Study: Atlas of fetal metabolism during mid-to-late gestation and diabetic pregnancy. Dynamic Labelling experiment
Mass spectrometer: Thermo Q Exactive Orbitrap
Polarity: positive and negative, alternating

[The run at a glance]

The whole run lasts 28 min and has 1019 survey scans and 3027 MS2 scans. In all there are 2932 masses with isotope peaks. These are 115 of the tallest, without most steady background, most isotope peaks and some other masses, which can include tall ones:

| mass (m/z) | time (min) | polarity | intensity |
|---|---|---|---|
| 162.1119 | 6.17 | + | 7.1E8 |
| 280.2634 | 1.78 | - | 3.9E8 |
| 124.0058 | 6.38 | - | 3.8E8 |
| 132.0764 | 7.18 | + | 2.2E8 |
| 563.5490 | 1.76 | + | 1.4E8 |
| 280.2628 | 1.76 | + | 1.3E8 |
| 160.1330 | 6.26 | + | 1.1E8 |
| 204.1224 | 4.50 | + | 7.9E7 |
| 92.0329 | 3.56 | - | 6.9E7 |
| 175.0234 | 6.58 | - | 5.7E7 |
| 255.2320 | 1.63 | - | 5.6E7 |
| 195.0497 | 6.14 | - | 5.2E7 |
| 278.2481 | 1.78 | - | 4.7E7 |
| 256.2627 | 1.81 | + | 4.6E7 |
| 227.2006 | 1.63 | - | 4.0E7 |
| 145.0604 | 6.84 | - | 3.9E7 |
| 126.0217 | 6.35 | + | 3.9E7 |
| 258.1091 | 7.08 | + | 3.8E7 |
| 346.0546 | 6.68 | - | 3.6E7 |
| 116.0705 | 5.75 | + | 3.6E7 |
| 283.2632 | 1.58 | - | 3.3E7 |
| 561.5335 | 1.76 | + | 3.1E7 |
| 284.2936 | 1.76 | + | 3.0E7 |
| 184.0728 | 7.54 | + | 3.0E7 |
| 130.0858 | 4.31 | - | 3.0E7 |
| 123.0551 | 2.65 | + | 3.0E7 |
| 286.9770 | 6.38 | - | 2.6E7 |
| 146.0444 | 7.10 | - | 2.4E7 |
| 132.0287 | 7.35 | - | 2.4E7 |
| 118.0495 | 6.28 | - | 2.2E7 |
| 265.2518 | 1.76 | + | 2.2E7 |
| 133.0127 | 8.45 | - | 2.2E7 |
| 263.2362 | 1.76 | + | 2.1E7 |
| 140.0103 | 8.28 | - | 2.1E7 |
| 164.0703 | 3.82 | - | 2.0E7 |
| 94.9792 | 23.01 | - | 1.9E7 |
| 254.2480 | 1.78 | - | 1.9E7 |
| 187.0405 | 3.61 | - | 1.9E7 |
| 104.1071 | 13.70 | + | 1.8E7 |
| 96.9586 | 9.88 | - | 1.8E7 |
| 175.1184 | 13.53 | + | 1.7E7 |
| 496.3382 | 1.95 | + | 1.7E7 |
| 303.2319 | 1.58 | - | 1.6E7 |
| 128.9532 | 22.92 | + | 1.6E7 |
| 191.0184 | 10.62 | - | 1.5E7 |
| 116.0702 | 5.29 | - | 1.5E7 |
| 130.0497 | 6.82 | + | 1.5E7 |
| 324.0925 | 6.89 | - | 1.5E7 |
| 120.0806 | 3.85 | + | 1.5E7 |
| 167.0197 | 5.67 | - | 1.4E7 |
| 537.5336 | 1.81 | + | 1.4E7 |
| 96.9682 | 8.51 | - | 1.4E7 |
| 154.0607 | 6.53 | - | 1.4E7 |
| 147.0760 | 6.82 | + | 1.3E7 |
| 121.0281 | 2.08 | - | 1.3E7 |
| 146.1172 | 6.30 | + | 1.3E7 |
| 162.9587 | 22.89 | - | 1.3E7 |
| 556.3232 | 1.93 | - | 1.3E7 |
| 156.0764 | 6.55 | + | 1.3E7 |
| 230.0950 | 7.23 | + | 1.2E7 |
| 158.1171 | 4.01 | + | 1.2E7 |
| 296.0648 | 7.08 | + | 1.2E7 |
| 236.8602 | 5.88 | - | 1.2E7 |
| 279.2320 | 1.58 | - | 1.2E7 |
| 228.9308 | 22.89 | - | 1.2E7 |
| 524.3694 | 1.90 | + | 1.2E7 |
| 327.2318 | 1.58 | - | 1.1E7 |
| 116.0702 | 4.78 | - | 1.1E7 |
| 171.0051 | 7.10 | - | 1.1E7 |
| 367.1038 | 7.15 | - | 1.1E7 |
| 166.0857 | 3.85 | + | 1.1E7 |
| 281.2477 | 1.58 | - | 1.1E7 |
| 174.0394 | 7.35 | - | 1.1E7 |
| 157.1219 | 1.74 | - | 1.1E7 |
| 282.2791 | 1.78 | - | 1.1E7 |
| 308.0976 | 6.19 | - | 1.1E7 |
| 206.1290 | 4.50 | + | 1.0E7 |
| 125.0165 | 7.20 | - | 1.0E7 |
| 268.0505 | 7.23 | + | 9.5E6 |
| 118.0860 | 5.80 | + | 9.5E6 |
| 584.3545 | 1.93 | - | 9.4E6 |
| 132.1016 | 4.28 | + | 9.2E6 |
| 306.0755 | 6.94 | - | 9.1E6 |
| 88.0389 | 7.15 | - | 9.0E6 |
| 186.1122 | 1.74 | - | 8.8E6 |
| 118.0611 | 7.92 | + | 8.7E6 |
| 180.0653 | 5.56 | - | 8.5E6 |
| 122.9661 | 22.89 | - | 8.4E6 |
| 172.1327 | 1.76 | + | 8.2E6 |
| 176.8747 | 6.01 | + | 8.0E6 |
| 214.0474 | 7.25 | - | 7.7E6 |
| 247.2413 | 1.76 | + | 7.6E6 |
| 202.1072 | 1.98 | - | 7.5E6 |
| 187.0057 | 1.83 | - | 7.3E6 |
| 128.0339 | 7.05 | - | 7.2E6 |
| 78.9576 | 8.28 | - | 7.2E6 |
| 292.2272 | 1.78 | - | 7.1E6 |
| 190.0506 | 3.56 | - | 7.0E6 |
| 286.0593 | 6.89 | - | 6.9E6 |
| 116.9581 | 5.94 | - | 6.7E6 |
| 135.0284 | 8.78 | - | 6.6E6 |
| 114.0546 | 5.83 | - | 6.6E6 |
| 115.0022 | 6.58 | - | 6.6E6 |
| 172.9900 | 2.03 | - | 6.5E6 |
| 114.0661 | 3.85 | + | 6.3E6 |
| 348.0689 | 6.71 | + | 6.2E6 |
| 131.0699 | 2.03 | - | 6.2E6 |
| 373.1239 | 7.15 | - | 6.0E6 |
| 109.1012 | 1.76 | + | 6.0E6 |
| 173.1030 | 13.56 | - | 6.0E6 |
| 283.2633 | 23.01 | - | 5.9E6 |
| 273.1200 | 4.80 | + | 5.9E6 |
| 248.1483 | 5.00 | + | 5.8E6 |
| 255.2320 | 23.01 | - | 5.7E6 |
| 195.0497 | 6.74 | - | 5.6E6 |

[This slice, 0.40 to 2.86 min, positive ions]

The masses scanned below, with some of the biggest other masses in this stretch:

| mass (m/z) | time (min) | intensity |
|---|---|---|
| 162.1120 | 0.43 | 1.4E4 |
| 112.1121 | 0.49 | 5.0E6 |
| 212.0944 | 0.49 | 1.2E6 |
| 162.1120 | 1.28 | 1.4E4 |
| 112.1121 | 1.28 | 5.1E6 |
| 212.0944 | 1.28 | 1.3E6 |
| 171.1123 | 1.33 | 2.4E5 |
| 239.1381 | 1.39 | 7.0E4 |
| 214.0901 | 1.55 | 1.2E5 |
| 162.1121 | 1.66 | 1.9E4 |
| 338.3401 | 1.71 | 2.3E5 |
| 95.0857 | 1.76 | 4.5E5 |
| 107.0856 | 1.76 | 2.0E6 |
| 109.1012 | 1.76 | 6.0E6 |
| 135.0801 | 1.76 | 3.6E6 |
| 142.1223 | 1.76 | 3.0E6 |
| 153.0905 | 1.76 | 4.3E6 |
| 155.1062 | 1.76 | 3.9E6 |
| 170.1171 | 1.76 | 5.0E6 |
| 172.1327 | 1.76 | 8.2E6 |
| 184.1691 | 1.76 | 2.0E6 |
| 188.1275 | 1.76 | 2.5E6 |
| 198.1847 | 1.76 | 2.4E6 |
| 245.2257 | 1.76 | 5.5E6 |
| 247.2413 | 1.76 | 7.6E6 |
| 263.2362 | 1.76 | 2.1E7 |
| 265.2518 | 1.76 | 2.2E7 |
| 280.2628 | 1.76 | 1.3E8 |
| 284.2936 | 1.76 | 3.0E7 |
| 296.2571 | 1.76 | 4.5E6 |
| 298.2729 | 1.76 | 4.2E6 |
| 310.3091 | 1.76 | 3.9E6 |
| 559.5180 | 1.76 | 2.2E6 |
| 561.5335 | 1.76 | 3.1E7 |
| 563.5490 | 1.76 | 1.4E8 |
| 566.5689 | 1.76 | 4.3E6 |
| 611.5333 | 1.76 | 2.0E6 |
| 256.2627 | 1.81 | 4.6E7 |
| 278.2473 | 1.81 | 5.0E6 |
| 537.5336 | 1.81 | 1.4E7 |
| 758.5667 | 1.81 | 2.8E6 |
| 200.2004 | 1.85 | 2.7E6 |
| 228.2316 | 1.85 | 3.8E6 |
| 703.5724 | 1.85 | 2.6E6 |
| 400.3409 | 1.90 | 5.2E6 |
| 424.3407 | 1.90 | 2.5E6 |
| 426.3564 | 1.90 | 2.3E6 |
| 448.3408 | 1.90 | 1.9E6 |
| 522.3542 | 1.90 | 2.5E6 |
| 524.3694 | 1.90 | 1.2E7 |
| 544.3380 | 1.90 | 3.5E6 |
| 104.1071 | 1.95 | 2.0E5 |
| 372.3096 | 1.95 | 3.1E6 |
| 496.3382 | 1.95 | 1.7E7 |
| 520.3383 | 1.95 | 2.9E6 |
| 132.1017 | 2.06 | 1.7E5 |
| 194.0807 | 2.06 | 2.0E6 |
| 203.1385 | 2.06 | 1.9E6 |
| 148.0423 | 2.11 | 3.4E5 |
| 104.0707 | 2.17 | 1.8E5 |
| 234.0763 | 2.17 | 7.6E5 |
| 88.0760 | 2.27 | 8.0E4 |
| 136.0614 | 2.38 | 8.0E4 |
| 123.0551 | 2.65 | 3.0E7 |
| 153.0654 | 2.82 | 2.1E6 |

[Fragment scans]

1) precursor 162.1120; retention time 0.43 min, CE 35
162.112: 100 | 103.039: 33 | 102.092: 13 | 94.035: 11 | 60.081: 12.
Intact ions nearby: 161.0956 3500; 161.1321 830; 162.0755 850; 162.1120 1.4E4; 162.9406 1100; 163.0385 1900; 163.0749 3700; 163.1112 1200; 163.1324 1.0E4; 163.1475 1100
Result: The ion is C7H16NO3+. (p = 1.00).
Peaks:
- 60.081: C3H10N+
- 102.092: C5H12NO+ (loss of C2H4O2)
- 103.039: C4H7O3+ (loss of C3H9N)
- 162.112: C7H16NO3+ precursor

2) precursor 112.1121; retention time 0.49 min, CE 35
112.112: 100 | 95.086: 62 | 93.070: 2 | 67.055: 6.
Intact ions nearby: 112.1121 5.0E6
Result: The ion is C7H14N+. (p = 1.00).
Peaks:
- 67.055: C5H7+ (loss of C2H7N)
- 95.086: C7H11+ (loss of NH3)
- 112.112: C7H14N+ precursor

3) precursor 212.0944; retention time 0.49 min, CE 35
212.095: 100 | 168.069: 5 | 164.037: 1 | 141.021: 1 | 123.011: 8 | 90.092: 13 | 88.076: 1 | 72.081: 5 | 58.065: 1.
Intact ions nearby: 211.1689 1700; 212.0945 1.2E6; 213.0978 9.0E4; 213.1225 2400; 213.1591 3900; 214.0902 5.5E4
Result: The ion is C7H18NO4S+. (p = 1.00). Class: Organic sulfonic acids and derivatives.
Peaks:
- 58.065: C3H8N+
- 72.081: C4H10N+
- 88.076: C4H10NO+
- 90.092: C4H12NO+
- 123.011: C3H7O3S+ (loss of C4H11NO)
- 141.021: C3H9O4S+ (loss of C4H9N)
- 164.037: C5H10NO3S+
- 168.069: C5H14NO3S+ (loss of C2H4O)
- 212.095: C7H18NO4S+ precursor

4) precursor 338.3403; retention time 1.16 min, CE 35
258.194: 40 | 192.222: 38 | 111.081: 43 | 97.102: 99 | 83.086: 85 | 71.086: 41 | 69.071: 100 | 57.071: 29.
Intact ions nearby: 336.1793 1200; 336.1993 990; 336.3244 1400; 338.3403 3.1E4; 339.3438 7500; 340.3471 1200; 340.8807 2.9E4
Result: The ion is C22H44NO+. (p = 1.00).
Peaks:
- 57.071: C4H9+
- 69.071: C5H9+
- 71.086: C5H11+
- 83.086: C6H11+
- 97.102: C7H13+
- 111.081: C7H11O+

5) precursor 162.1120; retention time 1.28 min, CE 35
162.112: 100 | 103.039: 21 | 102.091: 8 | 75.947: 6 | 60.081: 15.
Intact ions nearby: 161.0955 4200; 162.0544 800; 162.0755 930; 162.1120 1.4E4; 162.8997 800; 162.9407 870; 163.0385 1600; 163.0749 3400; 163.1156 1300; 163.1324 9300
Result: The ion is C7H16NO3+. (p = 1.00).
Peaks:
- 60.081: C3H10N+
- 102.091: C5H12NO+ (loss of C2H4O2)
- 103.039: C4H7O3+ (loss of C3H9N)
- 162.112: C7H16NO3+ precursor

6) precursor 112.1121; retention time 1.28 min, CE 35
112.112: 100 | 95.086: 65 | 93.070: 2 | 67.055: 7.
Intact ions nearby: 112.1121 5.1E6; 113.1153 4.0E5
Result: The ion is C7H14N+. (p = 1.00).
Peaks:
- 67.055: C5H7+ (loss of C2H7N)
- 95.086: C7H11+ (loss of NH3)
- 112.112: C7H14N+ precursor

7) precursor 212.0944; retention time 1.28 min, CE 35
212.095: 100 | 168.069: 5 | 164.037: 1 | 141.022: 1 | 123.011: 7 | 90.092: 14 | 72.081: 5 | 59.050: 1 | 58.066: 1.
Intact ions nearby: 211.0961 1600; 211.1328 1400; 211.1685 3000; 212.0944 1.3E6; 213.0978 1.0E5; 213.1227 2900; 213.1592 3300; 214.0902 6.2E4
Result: The ion is C7H18NO4S+. (p = 1.00). Class: Organic sulfonic acids and derivatives.
Peaks:
- 58.066: C3H8N+
- 59.050: C3H7O+
- 72.081: C4H10N+
- 90.092: C4H12NO+
- 123.011: C3H7O3S+ (loss of C4H11NO)
- 141.022: C3H9O4S+ (loss of C4H9N)
- 164.037: C5H10NO3S+
- 168.069: C5H14NO3S+ (loss of C2H4O)
- 212.095: C7H18NO4S+ precursor

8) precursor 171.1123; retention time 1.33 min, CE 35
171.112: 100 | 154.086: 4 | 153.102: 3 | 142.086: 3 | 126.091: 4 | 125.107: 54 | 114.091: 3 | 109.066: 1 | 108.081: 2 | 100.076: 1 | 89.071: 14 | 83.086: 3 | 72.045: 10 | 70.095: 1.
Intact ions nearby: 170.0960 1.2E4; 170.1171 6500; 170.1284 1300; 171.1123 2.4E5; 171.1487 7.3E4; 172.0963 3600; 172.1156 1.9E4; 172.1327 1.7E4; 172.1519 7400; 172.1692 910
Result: The ion is C8H15N2O2+. (p = 0.99).
Peaks:
- 72.045: C3H6NO+ (loss of C5H9NO)
- 83.086: C6H11+ (loss of C2H4N2O2)
- 89.071: C3H9N2O+ (loss of C5H6O)
- 108.081: C7H10N+ (loss of CH5NO2)
- 114.091: C6H12NO+ (loss of C2H3NO)
- 125.107: C7H13N2+ (loss of CH2O2)
- 126.091: C7H12NO+ (loss of CH3NO)
- 142.086: C7H12NO2+ (loss of CH3N)
- 153.102: C8H13N2O+ (loss of H2O)
- 154.086: C8H12NO2+ (loss of NH3)
- 171.112: C8H15N2O2+ precursor

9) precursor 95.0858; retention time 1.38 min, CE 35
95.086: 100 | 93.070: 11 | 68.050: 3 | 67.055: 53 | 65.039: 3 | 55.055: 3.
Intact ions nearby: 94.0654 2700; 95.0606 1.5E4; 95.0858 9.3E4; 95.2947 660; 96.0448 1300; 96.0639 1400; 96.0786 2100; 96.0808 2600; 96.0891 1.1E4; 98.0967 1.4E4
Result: The ion is C7H11+. (p = 0.99).
Peaks:
- 55.055: C4H7+ (loss of C3H4)
- 65.039: C5H5+ (loss of C2H6)
- 67.055: C5H7+ (loss of C2H4)
- 95.086: C7H11+ precursor

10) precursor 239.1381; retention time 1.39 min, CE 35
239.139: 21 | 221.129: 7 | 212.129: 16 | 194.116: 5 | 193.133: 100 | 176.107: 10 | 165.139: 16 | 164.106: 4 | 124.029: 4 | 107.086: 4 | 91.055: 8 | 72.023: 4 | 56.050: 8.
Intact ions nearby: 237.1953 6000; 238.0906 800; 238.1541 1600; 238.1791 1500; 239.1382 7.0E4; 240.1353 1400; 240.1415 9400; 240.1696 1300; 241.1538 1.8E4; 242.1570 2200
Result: The ion is C12H19N2O3+. (p = 0.98). Class: Carboxylic acids and derivatives.
Possible structures for C12H18N2O3 [M+H]+ (probability):
- 4% O=C(O)C1C2CNCC(C2)C2CCCC(=O)N21
- 4% 2-amino-6-(2-formyl-5-methylpyrrol-1-yl)hexanoic acid, Cc1ccc(C=O)n1CCCCC(N)C(=O)O (in silico)
- 3% O=C(O)C1CC2(CN1)CC1(CCCC1)NC2=O
- 89% not listed
Peaks:
- 56.050: C3H6N+
- 91.055: C7H7+
- 107.086: C8H11+
- 164.106: C10H14NO+ (loss of C2H5NO2)
- 165.139: C10H17N2+ (loss of C2H2O3)
- 176.107: C11H14NO+ (loss of CH5NO2)
- 193.133: C11H17N2O+ (loss of CH2O2)
- 212.129: C11H18NO3+ (loss of HCN)
- 221.129: C12H17N2O2+ (loss of H2O)
- 239.139: C12H19N2O3+ precursor

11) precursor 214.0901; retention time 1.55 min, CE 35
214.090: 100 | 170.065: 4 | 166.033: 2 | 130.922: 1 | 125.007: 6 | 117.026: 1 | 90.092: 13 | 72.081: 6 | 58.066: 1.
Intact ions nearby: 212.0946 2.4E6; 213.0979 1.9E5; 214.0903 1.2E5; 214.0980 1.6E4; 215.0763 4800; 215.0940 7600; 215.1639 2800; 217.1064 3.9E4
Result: Ion formula probably C7H18NO4S+. What was isolated is the M+2 isotope of that ion. (p = 0.74)

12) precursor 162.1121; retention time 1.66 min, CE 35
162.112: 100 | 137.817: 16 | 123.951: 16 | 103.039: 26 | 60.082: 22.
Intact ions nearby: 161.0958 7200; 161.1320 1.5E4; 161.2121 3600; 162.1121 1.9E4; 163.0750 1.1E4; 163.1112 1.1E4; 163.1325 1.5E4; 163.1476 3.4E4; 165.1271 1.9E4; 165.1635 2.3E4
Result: The ion is C7H16NO3+. (p = 0.99).
Peaks:
- 60.082: C3H10N+
- 103.039: C4H7O3+ (loss of C3H9N)
- 162.112: C7H16NO3+ precursor

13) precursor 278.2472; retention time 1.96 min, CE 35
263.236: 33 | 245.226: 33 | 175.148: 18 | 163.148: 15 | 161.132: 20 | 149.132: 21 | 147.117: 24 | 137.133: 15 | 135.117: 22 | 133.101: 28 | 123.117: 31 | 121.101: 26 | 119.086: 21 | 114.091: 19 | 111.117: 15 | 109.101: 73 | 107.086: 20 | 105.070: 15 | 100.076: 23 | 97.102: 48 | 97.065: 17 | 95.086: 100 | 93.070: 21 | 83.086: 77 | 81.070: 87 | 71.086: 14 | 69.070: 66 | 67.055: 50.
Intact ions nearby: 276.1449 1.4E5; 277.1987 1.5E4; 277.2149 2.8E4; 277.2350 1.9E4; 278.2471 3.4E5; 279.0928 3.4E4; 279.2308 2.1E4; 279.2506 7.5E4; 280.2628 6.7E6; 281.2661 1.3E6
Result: Ion formula probably C18H32NO+. (p = 0.90).
Peaks:
- 67.055: C5H7+
- 69.070: C5H9+
- 71.086: C5H11+
- 81.070: C6H9+
- 83.086: C6H11+
- 93.070: C7H9+
- 95.086: C7H11+
- 97.065: C6H9O+
- 97.102: C7H13+
- 100.076: C5H10NO+
- 105.070: C8H9+
- 107.086: C8H11+
- 109.101: C8H13+
- 111.117: C8H15+
- 114.091: C6H12NO+
- 119.086: C9H11+
- 121.101: C9H13+
- 123.117: C9H15+
- 133.101: C10H13+
- 135.117: C10H15+
- 137.133: C10H17+
- 147.117: C11H15+
- 149.132: C11H17+
- 161.132: C12H17+
- 163.148: C12H19+
- 175.148: C13H19+

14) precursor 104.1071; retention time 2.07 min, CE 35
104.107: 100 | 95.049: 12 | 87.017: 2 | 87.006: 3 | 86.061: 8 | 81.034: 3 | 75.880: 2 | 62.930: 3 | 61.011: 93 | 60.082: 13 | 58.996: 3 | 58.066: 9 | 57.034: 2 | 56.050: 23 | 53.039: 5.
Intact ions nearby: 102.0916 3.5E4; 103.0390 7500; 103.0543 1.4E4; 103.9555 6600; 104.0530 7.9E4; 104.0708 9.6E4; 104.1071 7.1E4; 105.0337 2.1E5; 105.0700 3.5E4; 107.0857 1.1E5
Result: The ion is C5H14NO+. The spectrum may be mixed.

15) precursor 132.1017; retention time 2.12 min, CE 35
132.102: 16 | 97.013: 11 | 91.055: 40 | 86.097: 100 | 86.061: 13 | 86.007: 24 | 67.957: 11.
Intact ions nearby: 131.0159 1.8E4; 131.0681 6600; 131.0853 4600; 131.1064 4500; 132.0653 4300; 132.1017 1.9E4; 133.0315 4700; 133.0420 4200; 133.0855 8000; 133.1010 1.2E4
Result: Ion C6H14NO2+, likely [M+H]+ of C6H13NO2; structure open. (p = 0.78). Class: Carboxylic acids and derivatives. A better scan would help confirm this.
Possible structures for C6H13NO2 [M+H]+ (probability):
- 25% Leucine, CC(C)CC(N)C(=O)O
- 3% Isoleucine, CCC(C)C(N)C(=O)O
- 72% not listed
Peaks:
- 86.061: C4H8NO+ (loss of C2H6O)
- 86.097: C5H12N+ (loss of CH2O2)
- 132.102: C6H14NO2+ precursor

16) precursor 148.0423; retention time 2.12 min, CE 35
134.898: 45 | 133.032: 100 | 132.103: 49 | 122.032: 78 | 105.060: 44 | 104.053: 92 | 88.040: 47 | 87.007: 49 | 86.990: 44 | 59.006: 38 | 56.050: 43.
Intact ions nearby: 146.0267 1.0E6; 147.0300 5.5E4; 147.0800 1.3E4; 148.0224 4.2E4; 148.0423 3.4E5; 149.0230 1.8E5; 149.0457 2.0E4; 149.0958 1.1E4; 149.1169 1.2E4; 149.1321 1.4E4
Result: Ion formula probably C5H10NO2S+.

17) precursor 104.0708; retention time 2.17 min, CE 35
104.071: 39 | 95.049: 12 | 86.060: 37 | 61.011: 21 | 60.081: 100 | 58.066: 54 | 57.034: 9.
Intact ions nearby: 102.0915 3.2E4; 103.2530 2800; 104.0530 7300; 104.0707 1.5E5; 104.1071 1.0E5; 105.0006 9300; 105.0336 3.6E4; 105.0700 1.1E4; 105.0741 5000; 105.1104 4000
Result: [M+H]+ of C4H9NO2; probably 3-aminoisobutanoic acid, CC(CN)C(=O)O or a near isomer. (p = 0.81). Class: Carboxylic acids and derivatives.
Possible structures for C4H9NO2 [M+H]+ (probability):
- 35% 3-aminoisobutanoic acid, CC(CN)C(=O)O
- 65% not listed
Peaks:
- 57.034: C3H5O+ (loss of CH5NO)
- 58.066: C3H8N+ (loss of CH2O2)
- 60.081: C3H10N+ (loss of CO2)
- 86.060: C4H8NO+ (loss of H2O)
- 104.071: C4H10NO2+ precursor

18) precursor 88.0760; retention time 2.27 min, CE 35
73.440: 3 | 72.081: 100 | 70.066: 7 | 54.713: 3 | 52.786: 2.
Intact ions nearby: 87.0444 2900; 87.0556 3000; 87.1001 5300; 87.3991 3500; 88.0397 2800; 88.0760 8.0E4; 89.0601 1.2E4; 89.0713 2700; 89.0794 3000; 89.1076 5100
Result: The ion is C4H10NO+.

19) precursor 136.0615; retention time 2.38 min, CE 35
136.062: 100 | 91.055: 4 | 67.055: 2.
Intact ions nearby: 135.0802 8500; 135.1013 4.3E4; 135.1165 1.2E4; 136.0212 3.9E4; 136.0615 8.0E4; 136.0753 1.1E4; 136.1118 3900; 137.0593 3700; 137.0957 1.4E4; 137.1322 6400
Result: The ion is C5H6N5+. A better scan would help confirm this.

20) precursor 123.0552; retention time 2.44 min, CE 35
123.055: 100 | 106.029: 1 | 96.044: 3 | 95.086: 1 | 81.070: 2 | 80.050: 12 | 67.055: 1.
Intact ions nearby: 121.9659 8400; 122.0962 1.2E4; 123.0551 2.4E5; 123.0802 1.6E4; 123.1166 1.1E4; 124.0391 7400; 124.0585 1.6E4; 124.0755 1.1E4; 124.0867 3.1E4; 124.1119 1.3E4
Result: [M+H]+ of C6H6N2O; probably Nicotinamide, NC(=O)c1cccnc1 or a near isomer. (p = 0.84). Class: Pyridines and derivatives.
Possible structures for C6H6N2O [M+H]+ (probability):
- 47% Nicotinamide, NC(=O)c1cccnc1
- 53% not listed
Peaks:
- 67.055: C5H7+ (loss of CN2O)
- 80.050: C5H6N+ (loss of HNCO)
- 96.044: C5H6NO+ (loss of HCN)
- 106.029: C6H4NO+ (loss of NH3)
- 123.055: C6H7N2O+ precursor

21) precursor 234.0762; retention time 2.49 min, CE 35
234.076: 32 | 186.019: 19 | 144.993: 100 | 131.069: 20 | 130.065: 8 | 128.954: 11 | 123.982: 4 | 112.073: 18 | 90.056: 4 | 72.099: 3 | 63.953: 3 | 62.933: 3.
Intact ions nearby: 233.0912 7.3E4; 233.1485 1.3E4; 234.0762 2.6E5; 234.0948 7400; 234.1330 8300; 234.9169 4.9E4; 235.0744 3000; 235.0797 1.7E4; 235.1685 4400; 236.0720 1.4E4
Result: [M+Na]+ of C7H17NO4S; best candidate, uncertain: C[N+](C)(CCO)CCCS(=O)(=O)[O-]. (p = 0.50). Class: Organic sulfonic acids and derivatives.
Possible structures for C7H17NO4S [M+Na]+ (probability):
- 50% C[N+](C)(CCO)CCCS(=O)(=O)[O-]
- 50% not listed
Peaks:
- 90.056: C3H8NO2+
- 112.073: C4H11NNaO+
- 144.993: C3H6NaO3S+ (loss of C4H11NO)
- 234.076: C7H17NNaO4S+ precursor

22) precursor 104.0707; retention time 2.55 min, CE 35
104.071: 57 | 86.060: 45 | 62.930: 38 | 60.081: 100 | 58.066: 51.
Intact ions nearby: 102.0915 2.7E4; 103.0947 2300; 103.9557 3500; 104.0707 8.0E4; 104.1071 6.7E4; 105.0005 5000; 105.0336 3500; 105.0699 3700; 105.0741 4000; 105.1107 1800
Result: Ion formula probably C4H10NO2+. (p = 0.90).
Possible structures (probability):
- 23% 4-(aminomethyl)oxetan-2-ol, NCC1CC(O)O1 as [M+H]+
- 6% gamma-Butyrolactone, O=C1CCCO1 as [M+NH4]+
- 71% not listed
Peaks:
- 58.066: C3H8N+ (loss of CH2O2)
- 60.081: C3H10N+ (loss of CO2)
- 86.060: C4H8NO+ (loss of H2O)
- 104.071: C4H10NO2+ precursor

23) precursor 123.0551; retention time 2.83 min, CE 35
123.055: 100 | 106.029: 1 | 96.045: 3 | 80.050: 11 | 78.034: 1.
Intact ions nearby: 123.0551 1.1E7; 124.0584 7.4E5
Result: Likely Nicotinamide, NC(=O)c1cccnc1 (C6H6N2O, [M+H]+). (p = 0.90).
Possible structures for C6H6N2O [M+H]+ (probability):
- 90% Nicotinamide, NC(=O)c1cccnc1
- 10% not listed
Peaks:
- 78.034: C5H4N+ (loss of CH3NO)
- 80.050: C5H6N+ (loss of HNCO)
- 96.045: C5H6NO+ (loss of HCN)
- 106.029: C6H4NO+ (loss of NH3)
- 123.055: C6H7N2O+ precursor

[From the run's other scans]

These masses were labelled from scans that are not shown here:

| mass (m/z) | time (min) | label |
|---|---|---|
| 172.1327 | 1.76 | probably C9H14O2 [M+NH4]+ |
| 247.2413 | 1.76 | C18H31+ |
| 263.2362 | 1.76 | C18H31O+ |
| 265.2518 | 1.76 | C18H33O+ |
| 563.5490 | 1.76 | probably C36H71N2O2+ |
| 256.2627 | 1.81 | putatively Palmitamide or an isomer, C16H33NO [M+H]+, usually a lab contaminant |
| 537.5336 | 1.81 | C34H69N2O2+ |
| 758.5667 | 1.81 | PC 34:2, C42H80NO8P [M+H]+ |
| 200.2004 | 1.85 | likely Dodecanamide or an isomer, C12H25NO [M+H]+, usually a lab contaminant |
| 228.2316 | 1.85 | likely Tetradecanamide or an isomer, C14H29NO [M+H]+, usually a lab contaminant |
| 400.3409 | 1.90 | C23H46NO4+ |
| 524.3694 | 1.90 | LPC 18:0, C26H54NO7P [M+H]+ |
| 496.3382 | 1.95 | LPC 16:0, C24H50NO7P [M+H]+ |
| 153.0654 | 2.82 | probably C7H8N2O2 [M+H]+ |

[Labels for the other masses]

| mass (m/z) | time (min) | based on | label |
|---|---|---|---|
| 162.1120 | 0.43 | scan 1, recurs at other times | C7H16NO3+ (perhaps background, or a peak's tail) |
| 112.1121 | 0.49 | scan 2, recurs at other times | C7H14N+ (perhaps background, or a peak's tail) |
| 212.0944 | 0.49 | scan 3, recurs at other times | C7H18NO4S+ (perhaps background, or a peak's tail) |
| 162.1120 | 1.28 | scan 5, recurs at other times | C7H16NO3+ (perhaps background, or a peak's tail) |
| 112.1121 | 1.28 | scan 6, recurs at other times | C7H14N+ (perhaps background, or a peak's tail) |
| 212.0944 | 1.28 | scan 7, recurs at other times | C7H18NO4S+ (perhaps background, or a peak's tail) |
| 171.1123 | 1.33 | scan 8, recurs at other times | C8H15N2O2+ (perhaps background, or a peak's tail) |
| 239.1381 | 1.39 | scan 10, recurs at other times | C12H19N2O3+ (perhaps background, or a peak's tail) |
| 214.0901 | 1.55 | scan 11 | perhaps an isotope peak of C7H18NO4S+ |
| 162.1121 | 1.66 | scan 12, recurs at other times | C7H16NO3+ (perhaps background, or a peak's tail) |
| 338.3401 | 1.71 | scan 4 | C22H44NO+ |
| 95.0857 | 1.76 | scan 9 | C7H11+ |
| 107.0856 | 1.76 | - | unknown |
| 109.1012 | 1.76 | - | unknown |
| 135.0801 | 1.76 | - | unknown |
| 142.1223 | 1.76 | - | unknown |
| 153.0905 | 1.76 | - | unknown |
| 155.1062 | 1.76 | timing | probably [M+H]+ of the molecule that gives 172.1327 (C9H14O2) |
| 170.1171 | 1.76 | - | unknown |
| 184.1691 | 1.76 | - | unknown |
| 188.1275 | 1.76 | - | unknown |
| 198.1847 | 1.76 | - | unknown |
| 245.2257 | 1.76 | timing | probably [M+H-H2O]+ of the molecule that gives 263.2362 (C18H30O) |
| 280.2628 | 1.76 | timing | probably [M+NH4]+ of the molecule that gives 263.2362 (C18H30O) |
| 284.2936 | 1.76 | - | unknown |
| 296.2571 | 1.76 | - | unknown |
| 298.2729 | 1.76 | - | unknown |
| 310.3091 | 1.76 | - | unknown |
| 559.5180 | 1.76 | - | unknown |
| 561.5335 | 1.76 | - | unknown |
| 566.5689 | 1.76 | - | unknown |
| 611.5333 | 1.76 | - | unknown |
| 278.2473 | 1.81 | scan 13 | tentatively C18H32NO+ |
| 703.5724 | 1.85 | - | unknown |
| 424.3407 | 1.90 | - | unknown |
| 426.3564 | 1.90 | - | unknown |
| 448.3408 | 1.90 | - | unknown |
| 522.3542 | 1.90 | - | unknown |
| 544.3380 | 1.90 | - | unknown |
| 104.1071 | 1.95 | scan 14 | probably C5H14NO+ (the spectrum may be mixed) |
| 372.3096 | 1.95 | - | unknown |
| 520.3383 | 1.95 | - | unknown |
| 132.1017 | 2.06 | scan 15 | probably C6H13NO2 [M+H]+ |
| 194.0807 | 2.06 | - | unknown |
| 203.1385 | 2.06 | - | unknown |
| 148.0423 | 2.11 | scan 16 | tentatively C5H10NO2S+ |
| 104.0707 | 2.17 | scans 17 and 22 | likely 3-aminoisobutanoic acid or an isomer, C4H9NO2 [M+H]+ |
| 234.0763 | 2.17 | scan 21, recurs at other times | tentatively C[N+](C)(CCO)CCCS(=O)(=O)[O-], C7H17NO4S [M+Na]+, usually a lab contaminant (perhaps background, or a peak's tail) |
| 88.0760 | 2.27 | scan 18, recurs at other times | probably C4H10NO+ (perhaps background, or a peak's tail) |
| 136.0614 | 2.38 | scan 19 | probably C5H6N5+ |
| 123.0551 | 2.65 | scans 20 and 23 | likely Nicotinamide or an isomer, C6H6N2O [M+H]+ |

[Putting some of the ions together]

- At 1.76 min, 2 masses probably come from one molecule, C9H14O2: 172.1327 [M+NH4]+ and 155.1062 [M+H]+.
- At 1.76 min, 3 masses probably come from one molecule, C18H30O: 263.2362 [M+H]+, 280.2628 [M+NH4]+ and 245.2257 [M+H-H2O]+.